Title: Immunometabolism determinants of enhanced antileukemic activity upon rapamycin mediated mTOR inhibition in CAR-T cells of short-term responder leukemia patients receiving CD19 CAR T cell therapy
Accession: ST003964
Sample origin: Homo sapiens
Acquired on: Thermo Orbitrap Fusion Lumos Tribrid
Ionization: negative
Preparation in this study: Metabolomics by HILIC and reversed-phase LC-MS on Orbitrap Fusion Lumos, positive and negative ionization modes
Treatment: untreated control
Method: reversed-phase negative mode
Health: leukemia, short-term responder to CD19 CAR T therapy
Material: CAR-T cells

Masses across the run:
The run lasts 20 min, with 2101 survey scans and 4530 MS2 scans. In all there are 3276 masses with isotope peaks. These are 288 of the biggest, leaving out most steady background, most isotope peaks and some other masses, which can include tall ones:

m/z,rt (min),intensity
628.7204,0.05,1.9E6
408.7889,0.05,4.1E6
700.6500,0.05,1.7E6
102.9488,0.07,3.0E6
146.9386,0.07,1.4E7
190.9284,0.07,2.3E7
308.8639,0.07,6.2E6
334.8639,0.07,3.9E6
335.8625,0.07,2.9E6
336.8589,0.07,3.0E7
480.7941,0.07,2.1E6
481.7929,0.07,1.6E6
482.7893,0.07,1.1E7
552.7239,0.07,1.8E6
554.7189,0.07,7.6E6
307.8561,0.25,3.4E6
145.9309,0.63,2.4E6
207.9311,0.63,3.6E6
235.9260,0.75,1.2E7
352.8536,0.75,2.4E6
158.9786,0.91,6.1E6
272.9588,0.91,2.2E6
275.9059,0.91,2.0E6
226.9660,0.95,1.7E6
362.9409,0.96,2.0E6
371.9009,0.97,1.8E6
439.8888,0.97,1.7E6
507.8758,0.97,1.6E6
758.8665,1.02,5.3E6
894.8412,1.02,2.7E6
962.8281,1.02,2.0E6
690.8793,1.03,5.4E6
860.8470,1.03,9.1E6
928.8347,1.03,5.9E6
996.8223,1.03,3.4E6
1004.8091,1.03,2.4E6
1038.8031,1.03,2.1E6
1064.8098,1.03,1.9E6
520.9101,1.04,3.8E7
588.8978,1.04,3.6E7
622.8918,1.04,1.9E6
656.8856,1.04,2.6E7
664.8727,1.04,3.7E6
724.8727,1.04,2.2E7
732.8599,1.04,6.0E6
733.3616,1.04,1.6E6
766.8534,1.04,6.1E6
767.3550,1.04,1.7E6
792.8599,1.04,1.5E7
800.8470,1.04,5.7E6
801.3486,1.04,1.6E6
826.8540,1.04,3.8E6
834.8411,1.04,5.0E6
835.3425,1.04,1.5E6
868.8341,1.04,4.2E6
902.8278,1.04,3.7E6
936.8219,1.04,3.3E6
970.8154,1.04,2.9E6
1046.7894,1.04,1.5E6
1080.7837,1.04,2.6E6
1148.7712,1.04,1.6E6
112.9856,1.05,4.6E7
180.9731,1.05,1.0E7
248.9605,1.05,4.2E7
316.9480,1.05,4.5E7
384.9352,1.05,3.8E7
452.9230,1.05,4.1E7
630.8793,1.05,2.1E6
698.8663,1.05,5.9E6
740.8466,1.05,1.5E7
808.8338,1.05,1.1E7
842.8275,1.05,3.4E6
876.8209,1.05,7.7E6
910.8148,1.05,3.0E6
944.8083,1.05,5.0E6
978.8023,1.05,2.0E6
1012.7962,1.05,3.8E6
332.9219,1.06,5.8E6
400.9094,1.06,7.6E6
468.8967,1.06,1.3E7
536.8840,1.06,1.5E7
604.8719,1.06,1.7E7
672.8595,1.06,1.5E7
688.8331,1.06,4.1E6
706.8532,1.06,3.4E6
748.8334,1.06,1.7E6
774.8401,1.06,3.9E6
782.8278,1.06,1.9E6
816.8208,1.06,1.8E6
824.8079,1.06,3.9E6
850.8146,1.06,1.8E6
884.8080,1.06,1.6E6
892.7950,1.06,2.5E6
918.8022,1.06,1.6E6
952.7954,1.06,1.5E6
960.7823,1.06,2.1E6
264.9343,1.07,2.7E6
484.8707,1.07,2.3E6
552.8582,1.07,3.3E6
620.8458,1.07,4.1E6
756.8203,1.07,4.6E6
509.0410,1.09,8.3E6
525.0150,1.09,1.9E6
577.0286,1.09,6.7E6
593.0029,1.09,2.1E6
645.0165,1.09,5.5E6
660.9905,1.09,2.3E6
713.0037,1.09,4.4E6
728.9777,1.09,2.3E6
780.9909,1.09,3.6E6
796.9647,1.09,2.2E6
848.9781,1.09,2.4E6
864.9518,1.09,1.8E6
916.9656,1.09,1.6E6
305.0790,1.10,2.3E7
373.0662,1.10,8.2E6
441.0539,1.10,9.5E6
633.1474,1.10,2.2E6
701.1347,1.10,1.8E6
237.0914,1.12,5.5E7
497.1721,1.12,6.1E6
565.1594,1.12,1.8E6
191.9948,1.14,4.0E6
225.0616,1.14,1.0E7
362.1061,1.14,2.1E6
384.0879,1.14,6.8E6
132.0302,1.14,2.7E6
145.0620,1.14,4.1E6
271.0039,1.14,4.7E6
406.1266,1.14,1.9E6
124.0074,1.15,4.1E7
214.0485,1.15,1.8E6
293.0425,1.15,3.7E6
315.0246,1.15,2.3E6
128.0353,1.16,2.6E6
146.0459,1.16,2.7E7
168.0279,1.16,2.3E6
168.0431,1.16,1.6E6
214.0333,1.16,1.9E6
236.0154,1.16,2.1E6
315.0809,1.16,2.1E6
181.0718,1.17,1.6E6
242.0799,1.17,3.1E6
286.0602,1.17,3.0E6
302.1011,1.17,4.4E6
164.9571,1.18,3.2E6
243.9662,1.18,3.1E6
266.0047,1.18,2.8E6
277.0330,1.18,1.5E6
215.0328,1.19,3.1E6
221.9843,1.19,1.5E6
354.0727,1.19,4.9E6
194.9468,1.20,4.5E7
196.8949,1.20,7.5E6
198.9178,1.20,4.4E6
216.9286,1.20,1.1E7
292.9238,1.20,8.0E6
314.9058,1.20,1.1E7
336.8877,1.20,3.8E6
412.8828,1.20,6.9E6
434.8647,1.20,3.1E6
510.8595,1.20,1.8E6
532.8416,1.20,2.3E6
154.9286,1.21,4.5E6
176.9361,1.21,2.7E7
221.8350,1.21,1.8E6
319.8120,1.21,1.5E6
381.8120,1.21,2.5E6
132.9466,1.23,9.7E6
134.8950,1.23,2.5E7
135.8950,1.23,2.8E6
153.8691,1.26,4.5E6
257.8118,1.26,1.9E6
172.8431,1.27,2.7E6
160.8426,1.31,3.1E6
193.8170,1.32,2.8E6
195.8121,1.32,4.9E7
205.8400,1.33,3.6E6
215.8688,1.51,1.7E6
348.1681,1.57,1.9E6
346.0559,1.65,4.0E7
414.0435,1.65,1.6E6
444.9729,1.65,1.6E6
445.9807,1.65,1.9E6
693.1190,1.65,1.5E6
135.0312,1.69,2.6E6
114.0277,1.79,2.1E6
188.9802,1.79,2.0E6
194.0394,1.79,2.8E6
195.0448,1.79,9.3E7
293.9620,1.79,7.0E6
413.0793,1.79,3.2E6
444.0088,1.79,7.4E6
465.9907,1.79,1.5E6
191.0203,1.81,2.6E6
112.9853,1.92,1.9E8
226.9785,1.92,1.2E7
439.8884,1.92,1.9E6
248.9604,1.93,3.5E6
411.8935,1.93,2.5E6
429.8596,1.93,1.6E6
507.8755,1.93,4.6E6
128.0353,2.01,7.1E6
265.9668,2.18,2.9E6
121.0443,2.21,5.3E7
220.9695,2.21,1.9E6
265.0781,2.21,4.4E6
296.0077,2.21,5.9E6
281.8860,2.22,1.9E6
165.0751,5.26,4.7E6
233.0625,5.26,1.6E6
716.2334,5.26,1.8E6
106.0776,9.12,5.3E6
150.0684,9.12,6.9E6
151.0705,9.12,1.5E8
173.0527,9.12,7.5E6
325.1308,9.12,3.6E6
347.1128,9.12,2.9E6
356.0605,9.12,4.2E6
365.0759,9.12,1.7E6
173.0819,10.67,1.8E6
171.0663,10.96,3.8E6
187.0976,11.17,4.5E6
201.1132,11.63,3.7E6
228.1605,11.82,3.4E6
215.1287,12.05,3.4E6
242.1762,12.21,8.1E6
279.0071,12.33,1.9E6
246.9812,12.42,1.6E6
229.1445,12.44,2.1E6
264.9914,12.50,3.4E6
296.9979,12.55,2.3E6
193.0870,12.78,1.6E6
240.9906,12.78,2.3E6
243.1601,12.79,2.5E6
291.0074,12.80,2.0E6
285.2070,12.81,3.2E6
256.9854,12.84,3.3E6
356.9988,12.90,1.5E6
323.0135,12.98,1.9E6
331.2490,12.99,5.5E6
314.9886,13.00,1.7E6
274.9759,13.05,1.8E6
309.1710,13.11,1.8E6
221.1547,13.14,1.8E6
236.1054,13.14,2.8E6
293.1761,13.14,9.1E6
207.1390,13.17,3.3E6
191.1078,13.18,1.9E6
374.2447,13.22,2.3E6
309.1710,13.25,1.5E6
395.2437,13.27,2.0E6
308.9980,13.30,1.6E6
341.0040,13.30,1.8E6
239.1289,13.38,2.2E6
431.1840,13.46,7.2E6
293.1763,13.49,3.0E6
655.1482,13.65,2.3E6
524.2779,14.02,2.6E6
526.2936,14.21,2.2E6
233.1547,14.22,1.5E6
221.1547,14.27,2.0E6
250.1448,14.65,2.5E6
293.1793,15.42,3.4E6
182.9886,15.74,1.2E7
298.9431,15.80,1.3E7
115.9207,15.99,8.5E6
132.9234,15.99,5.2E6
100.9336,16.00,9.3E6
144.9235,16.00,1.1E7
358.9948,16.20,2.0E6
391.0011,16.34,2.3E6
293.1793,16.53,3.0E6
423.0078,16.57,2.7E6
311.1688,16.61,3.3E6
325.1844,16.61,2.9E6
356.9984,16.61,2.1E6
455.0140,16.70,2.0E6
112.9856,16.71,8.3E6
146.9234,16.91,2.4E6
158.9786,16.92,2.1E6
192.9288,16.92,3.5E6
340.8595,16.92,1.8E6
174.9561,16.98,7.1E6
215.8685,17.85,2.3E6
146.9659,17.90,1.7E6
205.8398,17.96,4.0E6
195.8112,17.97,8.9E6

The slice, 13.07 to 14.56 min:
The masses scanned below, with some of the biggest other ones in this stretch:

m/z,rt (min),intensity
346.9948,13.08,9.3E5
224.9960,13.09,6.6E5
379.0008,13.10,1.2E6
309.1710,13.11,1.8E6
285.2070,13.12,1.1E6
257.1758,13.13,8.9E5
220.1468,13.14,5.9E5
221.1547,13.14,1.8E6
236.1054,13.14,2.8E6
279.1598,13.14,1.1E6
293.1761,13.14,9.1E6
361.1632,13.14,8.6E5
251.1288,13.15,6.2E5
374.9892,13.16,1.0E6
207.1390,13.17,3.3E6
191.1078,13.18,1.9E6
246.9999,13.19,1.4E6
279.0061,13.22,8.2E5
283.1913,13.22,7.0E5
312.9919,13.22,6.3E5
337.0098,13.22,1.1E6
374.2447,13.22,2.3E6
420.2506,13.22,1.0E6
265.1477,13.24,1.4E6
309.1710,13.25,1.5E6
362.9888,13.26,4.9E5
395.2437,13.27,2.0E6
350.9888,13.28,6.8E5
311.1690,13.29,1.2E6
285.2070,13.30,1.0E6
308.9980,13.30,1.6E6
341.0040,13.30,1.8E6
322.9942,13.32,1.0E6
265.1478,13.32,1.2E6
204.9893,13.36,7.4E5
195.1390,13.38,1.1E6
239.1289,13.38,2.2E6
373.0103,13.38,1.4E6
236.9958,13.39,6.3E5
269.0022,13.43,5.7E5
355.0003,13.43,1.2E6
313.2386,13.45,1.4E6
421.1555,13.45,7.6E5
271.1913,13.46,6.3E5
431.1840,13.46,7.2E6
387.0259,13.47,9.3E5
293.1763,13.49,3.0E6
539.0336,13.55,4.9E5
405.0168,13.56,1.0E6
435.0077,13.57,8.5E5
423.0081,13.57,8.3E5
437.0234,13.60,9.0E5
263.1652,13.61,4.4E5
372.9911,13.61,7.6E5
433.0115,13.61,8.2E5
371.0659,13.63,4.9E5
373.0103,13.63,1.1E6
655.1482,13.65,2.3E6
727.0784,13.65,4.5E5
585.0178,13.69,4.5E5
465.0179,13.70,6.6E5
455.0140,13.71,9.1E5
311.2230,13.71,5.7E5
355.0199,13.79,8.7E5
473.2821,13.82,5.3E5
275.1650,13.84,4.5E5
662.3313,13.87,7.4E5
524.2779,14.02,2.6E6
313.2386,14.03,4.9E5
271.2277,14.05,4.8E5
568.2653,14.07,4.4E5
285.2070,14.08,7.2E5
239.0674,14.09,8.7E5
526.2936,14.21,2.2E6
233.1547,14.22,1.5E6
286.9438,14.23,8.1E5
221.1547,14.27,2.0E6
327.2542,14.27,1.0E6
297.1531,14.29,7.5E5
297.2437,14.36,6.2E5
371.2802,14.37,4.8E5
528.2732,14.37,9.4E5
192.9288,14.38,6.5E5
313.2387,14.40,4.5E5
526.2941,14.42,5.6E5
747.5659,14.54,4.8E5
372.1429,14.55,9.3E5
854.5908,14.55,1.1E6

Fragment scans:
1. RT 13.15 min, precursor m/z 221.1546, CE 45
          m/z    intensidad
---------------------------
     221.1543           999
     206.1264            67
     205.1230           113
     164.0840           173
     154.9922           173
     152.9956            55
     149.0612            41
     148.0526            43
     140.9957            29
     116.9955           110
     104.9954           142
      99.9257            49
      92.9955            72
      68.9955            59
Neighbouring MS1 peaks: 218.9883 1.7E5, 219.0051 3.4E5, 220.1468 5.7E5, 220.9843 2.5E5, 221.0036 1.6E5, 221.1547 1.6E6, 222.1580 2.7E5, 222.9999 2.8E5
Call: C14H21O2-; most likely C14H22O2 as [M-H]-. No structure assigned.

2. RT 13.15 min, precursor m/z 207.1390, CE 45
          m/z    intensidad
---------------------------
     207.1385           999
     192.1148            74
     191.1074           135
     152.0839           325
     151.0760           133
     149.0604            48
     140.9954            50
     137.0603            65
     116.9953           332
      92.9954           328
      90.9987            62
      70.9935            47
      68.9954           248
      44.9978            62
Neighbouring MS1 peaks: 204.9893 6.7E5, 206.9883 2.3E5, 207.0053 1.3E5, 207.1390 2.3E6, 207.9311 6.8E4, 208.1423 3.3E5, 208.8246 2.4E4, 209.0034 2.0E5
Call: C13H19O2-; most likely C13H20O2 as [M-H]-. No structure assigned.

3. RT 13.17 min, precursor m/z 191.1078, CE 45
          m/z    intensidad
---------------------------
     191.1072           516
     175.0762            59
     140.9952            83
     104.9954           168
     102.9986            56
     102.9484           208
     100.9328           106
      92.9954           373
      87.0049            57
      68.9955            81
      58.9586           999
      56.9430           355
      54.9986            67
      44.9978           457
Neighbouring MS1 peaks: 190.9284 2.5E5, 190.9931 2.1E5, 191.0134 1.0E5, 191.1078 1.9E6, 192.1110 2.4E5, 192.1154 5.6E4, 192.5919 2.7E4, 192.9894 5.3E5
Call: Elutes with scan 2, which has this ion among its fragments, so it may be a piece formed before the scan. From this scan alone: Tentative composition C12H15O2-. Some main peaks are unassigned, so the spectrum may be mixed.

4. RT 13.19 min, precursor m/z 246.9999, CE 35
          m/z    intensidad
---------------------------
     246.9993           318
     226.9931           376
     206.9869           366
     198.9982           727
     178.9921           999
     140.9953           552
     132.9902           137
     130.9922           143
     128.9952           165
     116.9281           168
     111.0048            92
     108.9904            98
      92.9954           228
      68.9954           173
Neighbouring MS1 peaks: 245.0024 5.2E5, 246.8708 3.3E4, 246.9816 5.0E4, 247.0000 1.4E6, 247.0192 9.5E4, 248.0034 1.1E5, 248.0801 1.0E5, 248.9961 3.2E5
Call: C8H2F7O-; most likely C8H3F7O as [M-H]-. No structure assigned.
Structure candidates for C8H3F7O [M-H]-, most likely first:
- 4-fluoro-3,5-bis(trifluoromethyl)phenol, Oc1cc(C(F)(F)F)c(F)c(C(F)(F)F)c1 (0.10)
- 2-fluoro-3,5-bis(trifluoromethyl)phenol, Oc1cc(C(F)(F)F)cc(C(F)(F)F)c1F (0.08)
- 3-fluoro-4,5-bis(trifluoromethyl)phenol, Oc1cc(F)c(C(F)(F)F)c(C(F)(F)F)c1 (0.07)
- 2-fluoro-3,4-bis(trifluoromethyl)phenol, Oc1ccc(C(F)(F)F)c(C(F)(F)F)c1F (0.04)
- 3-fluoro-2,5-bis(trifluoromethyl)phenol, Oc1cc(C(F)(F)F)cc(F)c1C(F)(F)F (0.04)
- something else (0.67)
Peak formulas, by exact mass:
- 68.9954 = CF3-
- 92.9954 = C3F3-
- 108.9904 = C3F3O-
- 132.9902 = C5F3O-
- 198.9982 = C7HF6-
- 226.9931 = C8HF6O-
- 246.9993 = C8H2F7O- precursor

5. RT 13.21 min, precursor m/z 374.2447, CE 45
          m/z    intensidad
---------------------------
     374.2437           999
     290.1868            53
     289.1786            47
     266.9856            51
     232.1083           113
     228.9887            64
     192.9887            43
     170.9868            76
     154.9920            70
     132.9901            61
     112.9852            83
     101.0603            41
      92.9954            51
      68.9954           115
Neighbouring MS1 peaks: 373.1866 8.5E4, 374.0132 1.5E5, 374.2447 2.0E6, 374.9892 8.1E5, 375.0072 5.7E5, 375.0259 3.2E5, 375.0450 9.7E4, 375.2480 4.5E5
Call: Tentative composition C21H32N3O3-.

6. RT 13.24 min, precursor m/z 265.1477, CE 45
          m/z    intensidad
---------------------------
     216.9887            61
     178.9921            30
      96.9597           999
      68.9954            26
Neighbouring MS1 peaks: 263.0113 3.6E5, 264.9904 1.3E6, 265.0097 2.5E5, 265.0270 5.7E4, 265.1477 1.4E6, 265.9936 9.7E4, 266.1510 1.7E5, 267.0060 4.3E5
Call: [M-H]- of C12H26O4S; probably Dodecyl sulfate, CCCCCCCCCCCCOS(=O)(=O)O or a near isomer. The spectrum may be mixed.
Peak formulas, by exact mass:
- 96.9597 = HO4S-

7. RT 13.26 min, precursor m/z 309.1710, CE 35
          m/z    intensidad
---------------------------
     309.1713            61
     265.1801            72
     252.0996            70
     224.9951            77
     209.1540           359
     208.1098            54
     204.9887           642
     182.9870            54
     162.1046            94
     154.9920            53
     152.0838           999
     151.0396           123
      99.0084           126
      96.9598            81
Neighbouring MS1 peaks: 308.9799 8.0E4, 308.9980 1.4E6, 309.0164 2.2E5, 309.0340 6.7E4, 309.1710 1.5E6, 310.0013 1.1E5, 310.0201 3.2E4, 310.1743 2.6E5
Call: Tentative composition C17H25O5-. The spectrum may be mixed.
Peak formulas, by exact mass:
- 99.0084 = C4H3O3-
- 151.0396 = C8H7O3-
- 152.0838 = C9H12O2-•
- 209.1540 = C13H21O2-
- 265.1801 = C16H25O3-
- 309.1713 = C17H25O5- precursor

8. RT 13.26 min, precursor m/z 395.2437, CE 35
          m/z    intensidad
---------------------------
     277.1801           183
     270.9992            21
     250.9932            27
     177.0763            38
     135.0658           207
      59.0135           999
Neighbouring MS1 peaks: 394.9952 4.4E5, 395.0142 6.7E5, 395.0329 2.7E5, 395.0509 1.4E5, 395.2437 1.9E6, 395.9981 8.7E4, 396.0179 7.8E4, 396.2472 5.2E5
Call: [M-H]- of C22H36O6, probably CC(C)(C)c1cc(CCC(=O)OCC(CO)(CO)CO)cc(C(C)(C)C)c1O.
Structure candidates for C22H36O6 [M-H]-, most likely first:
- CC(C)(C)c1cc(CCC(=O)OCC(CO)(CO)CO)cc(C(C)(C)C)c1O (0.73)
- CCCCc1cc(CCC(=O)OCC(CO)(CO)CO)cc(CCCC)c1O (0.03)
- something else (0.24)
Peak formulas, by exact mass:
- 59.0135 = C2H3O2- acetate or sugar cross-ring ion
- 135.0658 = C5H11O4- (piece *OCC(CO)(CO)CO)
- 277.1801 = C17H25O3- (piece *OC(=O)CCc1cc(C(C)(C)C)c(O)c(C(C)(C)C)c1)

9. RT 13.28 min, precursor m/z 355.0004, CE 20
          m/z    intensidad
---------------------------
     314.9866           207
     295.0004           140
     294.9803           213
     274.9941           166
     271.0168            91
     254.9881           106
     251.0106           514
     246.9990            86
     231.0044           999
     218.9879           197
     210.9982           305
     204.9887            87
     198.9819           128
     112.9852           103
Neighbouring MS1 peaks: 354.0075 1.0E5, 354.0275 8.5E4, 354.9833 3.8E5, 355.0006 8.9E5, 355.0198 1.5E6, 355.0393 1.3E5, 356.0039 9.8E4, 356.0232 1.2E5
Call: Reads as metal adduct ion. The spectrum may be mixed.

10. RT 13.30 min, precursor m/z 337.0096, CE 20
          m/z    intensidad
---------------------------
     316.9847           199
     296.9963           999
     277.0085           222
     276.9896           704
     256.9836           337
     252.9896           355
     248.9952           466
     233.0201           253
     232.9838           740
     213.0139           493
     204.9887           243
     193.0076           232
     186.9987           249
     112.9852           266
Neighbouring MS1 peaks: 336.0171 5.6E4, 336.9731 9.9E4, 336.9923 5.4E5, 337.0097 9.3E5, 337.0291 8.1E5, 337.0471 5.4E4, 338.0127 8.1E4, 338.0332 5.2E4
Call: Not annotated. The spectrum may be mixed.

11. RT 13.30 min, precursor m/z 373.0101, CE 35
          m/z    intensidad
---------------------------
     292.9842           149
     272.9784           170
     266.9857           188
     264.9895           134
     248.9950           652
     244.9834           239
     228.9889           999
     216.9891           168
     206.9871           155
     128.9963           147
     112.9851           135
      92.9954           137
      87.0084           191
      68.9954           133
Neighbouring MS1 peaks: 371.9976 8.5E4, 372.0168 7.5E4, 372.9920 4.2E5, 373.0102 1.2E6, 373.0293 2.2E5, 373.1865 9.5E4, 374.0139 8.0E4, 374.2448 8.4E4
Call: No confident match or formula.

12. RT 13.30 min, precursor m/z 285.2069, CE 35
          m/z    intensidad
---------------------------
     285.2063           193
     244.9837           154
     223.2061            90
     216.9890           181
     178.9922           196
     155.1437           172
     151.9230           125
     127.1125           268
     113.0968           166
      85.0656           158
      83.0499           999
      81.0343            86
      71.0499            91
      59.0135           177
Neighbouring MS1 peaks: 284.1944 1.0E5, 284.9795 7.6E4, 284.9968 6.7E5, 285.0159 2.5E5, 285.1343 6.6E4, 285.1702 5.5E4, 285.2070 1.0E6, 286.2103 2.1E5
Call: Tentatively the lipid FA 16:1;O2 (C16H30O4, [M-H]-). The spectrum may be mixed.
Peak formulas, by exact mass:
- 59.0135 = C2H3O2-
- 71.0499 = C4H7O-
- 81.0343 = C5H5O-
- 83.0499 = C5H7O-
- 85.0656 = C5H9O-
- 113.0968 = C7H13O-
- 127.1125 = C8H15O-
- 155.1437 = C10H19O-
- 223.2061 = C15H27O-
- 285.2063 = C16H29O4- precursor

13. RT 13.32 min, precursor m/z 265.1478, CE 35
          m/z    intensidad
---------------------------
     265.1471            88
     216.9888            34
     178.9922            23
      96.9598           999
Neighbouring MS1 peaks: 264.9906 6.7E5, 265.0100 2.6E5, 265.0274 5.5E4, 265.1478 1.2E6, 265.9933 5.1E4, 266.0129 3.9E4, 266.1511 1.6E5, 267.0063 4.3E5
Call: [M-H]- of C12H26O4S; probably Dodecyl sulfate, CCCCCCCCCCCCOS(=O)(=O)O or a near isomer.
Peak formulas, by exact mass:
- 96.9598 = HO4S-
- 265.1471 = C12H25O4S- precursor

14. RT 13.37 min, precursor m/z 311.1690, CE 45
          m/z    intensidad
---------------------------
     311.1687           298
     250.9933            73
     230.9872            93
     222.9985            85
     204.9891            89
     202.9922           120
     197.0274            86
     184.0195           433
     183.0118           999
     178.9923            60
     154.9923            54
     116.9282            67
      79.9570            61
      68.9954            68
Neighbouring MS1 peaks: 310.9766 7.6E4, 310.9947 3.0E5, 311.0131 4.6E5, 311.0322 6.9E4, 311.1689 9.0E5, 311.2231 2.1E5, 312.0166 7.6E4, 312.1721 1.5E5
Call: C17H27O3S-; most likely C17H28O3S as [M-H]-. No structure assigned. The spectrum may be mixed.
Structure candidates for C17H28O3S [M-H]-, most likely first:
- 4-undecan-2-ylbenzenesulfonic acid, CCCCCCCCCC(C)c1ccc(S(=O)(=O)O)cc1 (0.19)
- something else (0.81)
Peak formulas, by exact mass:
- 183.0118 = C8H7O3S-
- 184.0195 = C8H8O3S-•
- 197.0274 = C9H9O3S-
- 311.1687 = C17H27O3S- precursor

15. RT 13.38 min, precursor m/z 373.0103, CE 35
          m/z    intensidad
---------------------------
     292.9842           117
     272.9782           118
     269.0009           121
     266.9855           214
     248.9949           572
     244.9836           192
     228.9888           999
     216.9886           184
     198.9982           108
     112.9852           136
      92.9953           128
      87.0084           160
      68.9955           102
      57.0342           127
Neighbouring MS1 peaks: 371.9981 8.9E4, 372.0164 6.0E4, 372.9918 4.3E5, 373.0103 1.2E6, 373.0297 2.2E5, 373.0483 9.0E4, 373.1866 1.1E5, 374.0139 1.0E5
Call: No confident match or formula.

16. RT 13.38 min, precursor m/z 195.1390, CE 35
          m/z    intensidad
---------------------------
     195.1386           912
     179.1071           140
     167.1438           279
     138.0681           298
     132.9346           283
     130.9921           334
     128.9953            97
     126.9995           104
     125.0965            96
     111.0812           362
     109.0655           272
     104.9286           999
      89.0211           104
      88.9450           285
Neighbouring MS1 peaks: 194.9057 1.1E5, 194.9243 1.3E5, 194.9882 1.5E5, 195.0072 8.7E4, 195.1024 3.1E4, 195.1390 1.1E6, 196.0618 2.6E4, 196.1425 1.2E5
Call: C12H19O2-; most likely C12H20O2 as [M-H]-. No structure assigned.

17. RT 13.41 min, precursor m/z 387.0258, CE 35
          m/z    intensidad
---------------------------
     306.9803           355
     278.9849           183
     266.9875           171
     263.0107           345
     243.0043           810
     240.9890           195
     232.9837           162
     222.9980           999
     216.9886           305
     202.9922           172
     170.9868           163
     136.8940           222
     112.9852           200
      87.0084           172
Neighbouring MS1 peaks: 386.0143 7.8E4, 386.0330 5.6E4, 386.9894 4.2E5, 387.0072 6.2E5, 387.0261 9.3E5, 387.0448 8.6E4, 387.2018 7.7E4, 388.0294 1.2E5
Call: No confident match or formula. The spectrum may be mixed.

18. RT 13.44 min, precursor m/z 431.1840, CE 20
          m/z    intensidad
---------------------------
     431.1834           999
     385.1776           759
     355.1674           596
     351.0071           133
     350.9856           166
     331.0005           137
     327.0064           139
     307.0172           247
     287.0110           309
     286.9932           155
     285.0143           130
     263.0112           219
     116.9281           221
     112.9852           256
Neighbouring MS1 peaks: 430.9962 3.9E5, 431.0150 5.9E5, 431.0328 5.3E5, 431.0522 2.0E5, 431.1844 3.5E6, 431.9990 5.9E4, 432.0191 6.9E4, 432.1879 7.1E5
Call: Mass differences fit CH2O2 to 385.1776.

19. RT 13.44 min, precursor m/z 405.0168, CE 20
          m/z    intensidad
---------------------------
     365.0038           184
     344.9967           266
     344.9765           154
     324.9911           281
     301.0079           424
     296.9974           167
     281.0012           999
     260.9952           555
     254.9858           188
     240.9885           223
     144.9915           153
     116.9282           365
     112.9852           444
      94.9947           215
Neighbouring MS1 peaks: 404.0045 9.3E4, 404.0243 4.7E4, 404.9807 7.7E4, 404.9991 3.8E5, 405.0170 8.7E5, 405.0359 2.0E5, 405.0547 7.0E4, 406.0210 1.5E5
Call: Unknown.

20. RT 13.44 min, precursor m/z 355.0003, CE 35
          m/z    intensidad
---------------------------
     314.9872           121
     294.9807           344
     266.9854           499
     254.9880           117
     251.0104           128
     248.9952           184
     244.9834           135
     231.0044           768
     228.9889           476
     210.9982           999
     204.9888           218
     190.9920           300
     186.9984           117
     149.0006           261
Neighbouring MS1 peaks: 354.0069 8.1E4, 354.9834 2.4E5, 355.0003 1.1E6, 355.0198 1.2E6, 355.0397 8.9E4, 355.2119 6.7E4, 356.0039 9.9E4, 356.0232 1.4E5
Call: Not annotated. The spectrum may be mixed.

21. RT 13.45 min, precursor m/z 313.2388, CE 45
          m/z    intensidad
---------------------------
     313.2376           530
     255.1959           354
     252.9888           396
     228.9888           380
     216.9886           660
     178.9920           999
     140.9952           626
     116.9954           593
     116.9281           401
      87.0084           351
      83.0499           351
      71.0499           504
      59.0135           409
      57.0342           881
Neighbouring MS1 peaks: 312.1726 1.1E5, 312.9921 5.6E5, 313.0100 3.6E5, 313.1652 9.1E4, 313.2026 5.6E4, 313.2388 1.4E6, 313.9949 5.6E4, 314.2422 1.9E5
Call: C18H33O4-; most likely C18H34O4 as [M-H]-. No structure assigned. Some main peaks are unassigned, so the spectrum may be mixed.

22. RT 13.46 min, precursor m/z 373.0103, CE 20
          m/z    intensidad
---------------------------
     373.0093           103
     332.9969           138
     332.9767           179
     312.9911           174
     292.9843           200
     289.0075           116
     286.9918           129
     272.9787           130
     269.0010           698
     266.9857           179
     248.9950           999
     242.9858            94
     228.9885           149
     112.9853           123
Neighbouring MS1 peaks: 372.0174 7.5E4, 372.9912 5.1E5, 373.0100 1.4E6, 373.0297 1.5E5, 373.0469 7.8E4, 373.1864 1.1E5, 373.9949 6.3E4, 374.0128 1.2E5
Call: Unassigned.

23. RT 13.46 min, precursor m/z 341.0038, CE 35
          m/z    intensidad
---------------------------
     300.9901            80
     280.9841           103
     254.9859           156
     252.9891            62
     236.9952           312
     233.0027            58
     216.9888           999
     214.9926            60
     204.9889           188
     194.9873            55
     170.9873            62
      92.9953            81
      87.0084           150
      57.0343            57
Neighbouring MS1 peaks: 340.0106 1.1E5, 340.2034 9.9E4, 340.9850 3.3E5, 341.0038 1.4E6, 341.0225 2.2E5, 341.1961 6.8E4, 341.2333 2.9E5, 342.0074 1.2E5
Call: Not annotated.

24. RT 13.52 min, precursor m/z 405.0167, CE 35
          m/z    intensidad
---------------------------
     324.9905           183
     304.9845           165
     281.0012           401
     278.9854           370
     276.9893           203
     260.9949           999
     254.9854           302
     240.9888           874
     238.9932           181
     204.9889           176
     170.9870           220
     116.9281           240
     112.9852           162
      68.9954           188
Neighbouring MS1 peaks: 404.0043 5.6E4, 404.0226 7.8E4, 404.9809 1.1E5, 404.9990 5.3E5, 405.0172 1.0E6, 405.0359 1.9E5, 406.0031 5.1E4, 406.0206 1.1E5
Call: No confident match or formula.

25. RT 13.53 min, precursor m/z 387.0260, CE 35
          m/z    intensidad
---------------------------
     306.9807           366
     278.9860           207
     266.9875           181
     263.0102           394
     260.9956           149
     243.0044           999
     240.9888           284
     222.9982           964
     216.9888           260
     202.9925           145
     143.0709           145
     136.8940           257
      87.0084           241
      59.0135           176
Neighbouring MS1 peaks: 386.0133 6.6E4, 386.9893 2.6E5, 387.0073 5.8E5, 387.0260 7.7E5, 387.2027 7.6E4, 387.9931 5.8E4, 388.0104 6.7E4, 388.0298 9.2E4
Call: Not annotated. The spectrum may be mixed.

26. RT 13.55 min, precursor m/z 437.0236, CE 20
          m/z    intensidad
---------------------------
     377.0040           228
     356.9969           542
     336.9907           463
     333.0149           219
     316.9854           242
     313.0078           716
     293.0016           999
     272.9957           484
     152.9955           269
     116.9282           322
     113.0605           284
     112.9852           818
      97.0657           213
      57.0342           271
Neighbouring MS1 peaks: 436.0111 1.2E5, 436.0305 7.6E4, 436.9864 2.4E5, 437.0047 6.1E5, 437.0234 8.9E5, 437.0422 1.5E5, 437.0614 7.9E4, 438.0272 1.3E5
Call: Unknown. The spectrum may be mixed.

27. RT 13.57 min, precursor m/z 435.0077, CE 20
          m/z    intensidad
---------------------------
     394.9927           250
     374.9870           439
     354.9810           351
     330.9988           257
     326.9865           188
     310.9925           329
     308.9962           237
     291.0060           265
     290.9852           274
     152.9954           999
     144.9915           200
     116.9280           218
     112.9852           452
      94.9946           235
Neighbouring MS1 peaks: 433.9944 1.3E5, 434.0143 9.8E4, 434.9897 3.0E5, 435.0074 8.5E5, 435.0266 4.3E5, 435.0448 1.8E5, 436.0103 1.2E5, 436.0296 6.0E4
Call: No annotation. The spectrum may be mixed.

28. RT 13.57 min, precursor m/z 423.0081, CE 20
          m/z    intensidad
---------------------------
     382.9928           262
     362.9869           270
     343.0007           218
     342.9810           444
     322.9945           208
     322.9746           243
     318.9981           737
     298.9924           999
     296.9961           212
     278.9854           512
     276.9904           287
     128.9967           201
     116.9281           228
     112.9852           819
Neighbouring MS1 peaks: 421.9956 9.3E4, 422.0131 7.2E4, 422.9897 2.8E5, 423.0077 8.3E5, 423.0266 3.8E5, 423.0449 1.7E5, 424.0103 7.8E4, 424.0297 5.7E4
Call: Unassigned.

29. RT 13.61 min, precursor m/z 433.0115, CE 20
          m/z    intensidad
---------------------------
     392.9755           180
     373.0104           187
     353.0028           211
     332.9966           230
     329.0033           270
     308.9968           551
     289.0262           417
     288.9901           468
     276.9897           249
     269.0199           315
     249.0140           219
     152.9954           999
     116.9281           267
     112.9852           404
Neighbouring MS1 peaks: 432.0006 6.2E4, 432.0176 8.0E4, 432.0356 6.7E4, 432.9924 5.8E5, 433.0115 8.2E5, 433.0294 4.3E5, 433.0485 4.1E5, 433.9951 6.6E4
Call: No annotation. The spectrum may be mixed.

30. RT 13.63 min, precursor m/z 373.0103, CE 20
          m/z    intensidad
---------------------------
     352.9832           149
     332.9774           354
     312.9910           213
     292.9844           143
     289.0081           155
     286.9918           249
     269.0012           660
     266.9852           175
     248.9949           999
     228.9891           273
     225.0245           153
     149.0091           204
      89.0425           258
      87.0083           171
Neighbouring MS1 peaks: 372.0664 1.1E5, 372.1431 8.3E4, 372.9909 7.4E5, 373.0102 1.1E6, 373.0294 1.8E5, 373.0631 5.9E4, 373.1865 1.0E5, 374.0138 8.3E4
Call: No annotation. The spectrum may be mixed.

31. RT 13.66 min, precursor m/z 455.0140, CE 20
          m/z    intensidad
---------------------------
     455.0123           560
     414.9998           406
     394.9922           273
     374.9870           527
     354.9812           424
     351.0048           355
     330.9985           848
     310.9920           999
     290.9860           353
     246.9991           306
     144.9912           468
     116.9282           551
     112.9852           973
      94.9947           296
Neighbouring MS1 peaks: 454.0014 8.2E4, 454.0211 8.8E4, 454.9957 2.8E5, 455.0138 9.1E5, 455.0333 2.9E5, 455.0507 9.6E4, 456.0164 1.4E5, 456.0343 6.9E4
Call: Mass differences fit C2H4O2 to 394.9922.

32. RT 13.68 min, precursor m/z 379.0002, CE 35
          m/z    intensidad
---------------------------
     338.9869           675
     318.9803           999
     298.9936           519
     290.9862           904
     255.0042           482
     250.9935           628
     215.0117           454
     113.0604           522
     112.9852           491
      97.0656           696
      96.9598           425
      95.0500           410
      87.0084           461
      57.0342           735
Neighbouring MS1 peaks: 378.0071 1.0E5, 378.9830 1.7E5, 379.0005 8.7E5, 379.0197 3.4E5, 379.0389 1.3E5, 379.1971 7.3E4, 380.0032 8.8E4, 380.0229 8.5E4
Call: Unassigned.

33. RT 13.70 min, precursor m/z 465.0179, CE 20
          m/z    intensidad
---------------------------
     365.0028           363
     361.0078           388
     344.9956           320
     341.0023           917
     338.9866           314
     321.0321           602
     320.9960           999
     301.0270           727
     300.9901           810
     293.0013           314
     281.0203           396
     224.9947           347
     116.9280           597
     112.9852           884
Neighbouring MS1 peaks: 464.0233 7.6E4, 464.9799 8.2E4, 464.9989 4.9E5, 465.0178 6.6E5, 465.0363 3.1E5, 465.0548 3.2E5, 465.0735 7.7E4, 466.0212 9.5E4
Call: No confident match or formula. The spectrum may be mixed.

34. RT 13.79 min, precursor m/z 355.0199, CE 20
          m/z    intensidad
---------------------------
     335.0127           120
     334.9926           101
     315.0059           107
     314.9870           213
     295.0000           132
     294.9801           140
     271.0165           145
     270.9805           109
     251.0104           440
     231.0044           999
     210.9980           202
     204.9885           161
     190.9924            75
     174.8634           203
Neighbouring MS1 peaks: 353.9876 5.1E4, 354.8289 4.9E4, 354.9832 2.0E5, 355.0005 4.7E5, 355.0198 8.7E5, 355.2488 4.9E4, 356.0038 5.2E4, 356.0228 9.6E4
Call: No confident match or formula. The spectrum may be mixed.

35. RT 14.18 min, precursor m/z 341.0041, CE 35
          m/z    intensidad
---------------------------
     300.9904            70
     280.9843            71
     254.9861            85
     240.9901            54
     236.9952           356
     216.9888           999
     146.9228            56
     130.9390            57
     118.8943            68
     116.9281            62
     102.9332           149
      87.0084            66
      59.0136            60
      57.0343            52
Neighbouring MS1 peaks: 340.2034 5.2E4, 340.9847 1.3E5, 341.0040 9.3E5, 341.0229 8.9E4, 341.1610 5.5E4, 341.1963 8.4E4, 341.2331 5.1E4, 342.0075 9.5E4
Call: No annotation.

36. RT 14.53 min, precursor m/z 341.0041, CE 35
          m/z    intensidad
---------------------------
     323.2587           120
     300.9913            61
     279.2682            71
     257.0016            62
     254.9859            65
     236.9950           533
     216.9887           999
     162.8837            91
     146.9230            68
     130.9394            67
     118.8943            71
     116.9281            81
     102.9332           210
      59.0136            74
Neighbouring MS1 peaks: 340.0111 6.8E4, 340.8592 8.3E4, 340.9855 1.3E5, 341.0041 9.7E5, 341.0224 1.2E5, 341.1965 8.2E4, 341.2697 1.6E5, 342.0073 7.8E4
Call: No annotation.

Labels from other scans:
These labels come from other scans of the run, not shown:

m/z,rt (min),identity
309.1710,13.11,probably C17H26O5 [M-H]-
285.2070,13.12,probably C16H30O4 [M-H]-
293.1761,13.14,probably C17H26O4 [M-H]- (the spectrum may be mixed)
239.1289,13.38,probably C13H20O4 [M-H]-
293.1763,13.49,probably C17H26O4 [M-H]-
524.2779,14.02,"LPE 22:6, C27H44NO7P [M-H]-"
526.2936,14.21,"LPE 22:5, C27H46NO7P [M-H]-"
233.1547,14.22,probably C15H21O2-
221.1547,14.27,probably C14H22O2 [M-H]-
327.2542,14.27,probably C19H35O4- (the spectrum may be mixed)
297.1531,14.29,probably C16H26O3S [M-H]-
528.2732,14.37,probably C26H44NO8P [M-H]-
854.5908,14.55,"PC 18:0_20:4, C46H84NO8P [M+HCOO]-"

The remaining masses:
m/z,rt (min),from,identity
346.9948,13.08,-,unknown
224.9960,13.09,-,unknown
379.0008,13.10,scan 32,unknown
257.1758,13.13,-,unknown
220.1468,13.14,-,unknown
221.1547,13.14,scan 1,probably C14H22O2 [M-H]-
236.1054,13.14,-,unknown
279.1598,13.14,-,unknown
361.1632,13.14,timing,probably [M-H+HCOONa]- of the molecule that gives 293.1761 (C17H26O4)
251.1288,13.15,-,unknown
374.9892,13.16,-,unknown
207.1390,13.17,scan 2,probably C13H20O2 [M-H]-
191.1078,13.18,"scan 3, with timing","C12H15O2-, probably an in-source fragment of the molecule that gives 207.1390 (C13H20O2)"
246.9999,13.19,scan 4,probably C8H3F7O [M-H]-
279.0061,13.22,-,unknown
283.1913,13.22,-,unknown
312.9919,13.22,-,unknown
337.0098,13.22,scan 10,unknown
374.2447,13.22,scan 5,tentatively C21H32N3O3-
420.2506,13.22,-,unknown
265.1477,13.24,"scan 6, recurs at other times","likely Dodecyl sulfate or an isomer, C12H26O4S [M-H]- (the spectrum may be mixed), usually a lab contaminant (perhaps background, or a peak's tail)"
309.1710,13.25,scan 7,tentatively C17H25O5- (the spectrum may be mixed)
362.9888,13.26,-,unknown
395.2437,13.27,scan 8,"likely CC(C)(C)c1cc(CCC(=O)OCC(CO)(CO)CO)cc(C(C)(C)C)c1O, C22H36O6 [M-H]-, usually a lab contaminant"
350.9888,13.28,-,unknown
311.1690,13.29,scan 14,probably C17H28O3S [M-H]- (the spectrum may be mixed)
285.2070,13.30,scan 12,"tentatively FA 16:1;O2, C16H30O4 [M-H]- (the spectrum may be mixed)"
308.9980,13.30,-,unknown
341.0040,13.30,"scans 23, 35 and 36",unknown
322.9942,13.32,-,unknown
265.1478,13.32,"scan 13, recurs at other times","likely Dodecyl sulfate or an isomer, C12H26O4S [M-H]-, usually a lab contaminant (perhaps background, or a peak's tail)"
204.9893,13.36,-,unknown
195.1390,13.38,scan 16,probably C12H20O2 [M-H]-
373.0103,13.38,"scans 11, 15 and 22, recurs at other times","unknown (perhaps background, or a peak's tail)"
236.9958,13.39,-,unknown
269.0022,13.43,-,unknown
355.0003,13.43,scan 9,probably a metal adduct ion
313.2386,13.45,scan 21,probably C18H34O4 [M-H]- (the spectrum may be mixed)
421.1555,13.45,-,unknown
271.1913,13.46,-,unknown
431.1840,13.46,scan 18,unknown
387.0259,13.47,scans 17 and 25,unknown
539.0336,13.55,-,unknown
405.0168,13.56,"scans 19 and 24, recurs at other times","unknown (perhaps background, or a peak's tail)"
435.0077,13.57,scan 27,unknown
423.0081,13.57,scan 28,unknown
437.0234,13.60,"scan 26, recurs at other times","unknown (perhaps background, or a peak's tail)"
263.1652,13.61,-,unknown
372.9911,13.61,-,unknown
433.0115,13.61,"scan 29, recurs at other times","unknown (perhaps background, or a peak's tail)"
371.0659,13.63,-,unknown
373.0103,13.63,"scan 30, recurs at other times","unknown (perhaps background, or a peak's tail)"
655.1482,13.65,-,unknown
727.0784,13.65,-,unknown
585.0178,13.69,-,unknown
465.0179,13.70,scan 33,unknown
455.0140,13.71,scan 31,unknown
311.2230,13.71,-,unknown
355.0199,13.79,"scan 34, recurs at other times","unknown (perhaps background, or a peak's tail)"
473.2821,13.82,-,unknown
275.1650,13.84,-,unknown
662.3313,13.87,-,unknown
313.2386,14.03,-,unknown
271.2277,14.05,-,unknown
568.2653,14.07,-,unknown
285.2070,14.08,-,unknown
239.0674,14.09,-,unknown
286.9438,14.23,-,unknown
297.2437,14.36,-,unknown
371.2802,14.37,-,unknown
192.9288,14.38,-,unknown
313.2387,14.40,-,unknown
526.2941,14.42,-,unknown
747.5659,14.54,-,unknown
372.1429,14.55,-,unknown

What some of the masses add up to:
- At 13.14 min, 2 masses probably come from one molecule, C17H26O4: 293.1761 [M-H]- and 361.1632 [M-H+HCOONa]-.
- At 13.17 min, 2 masses probably come from one molecule, C13H20O2: 207.1390 [M-H]- and 191.1078 fragment.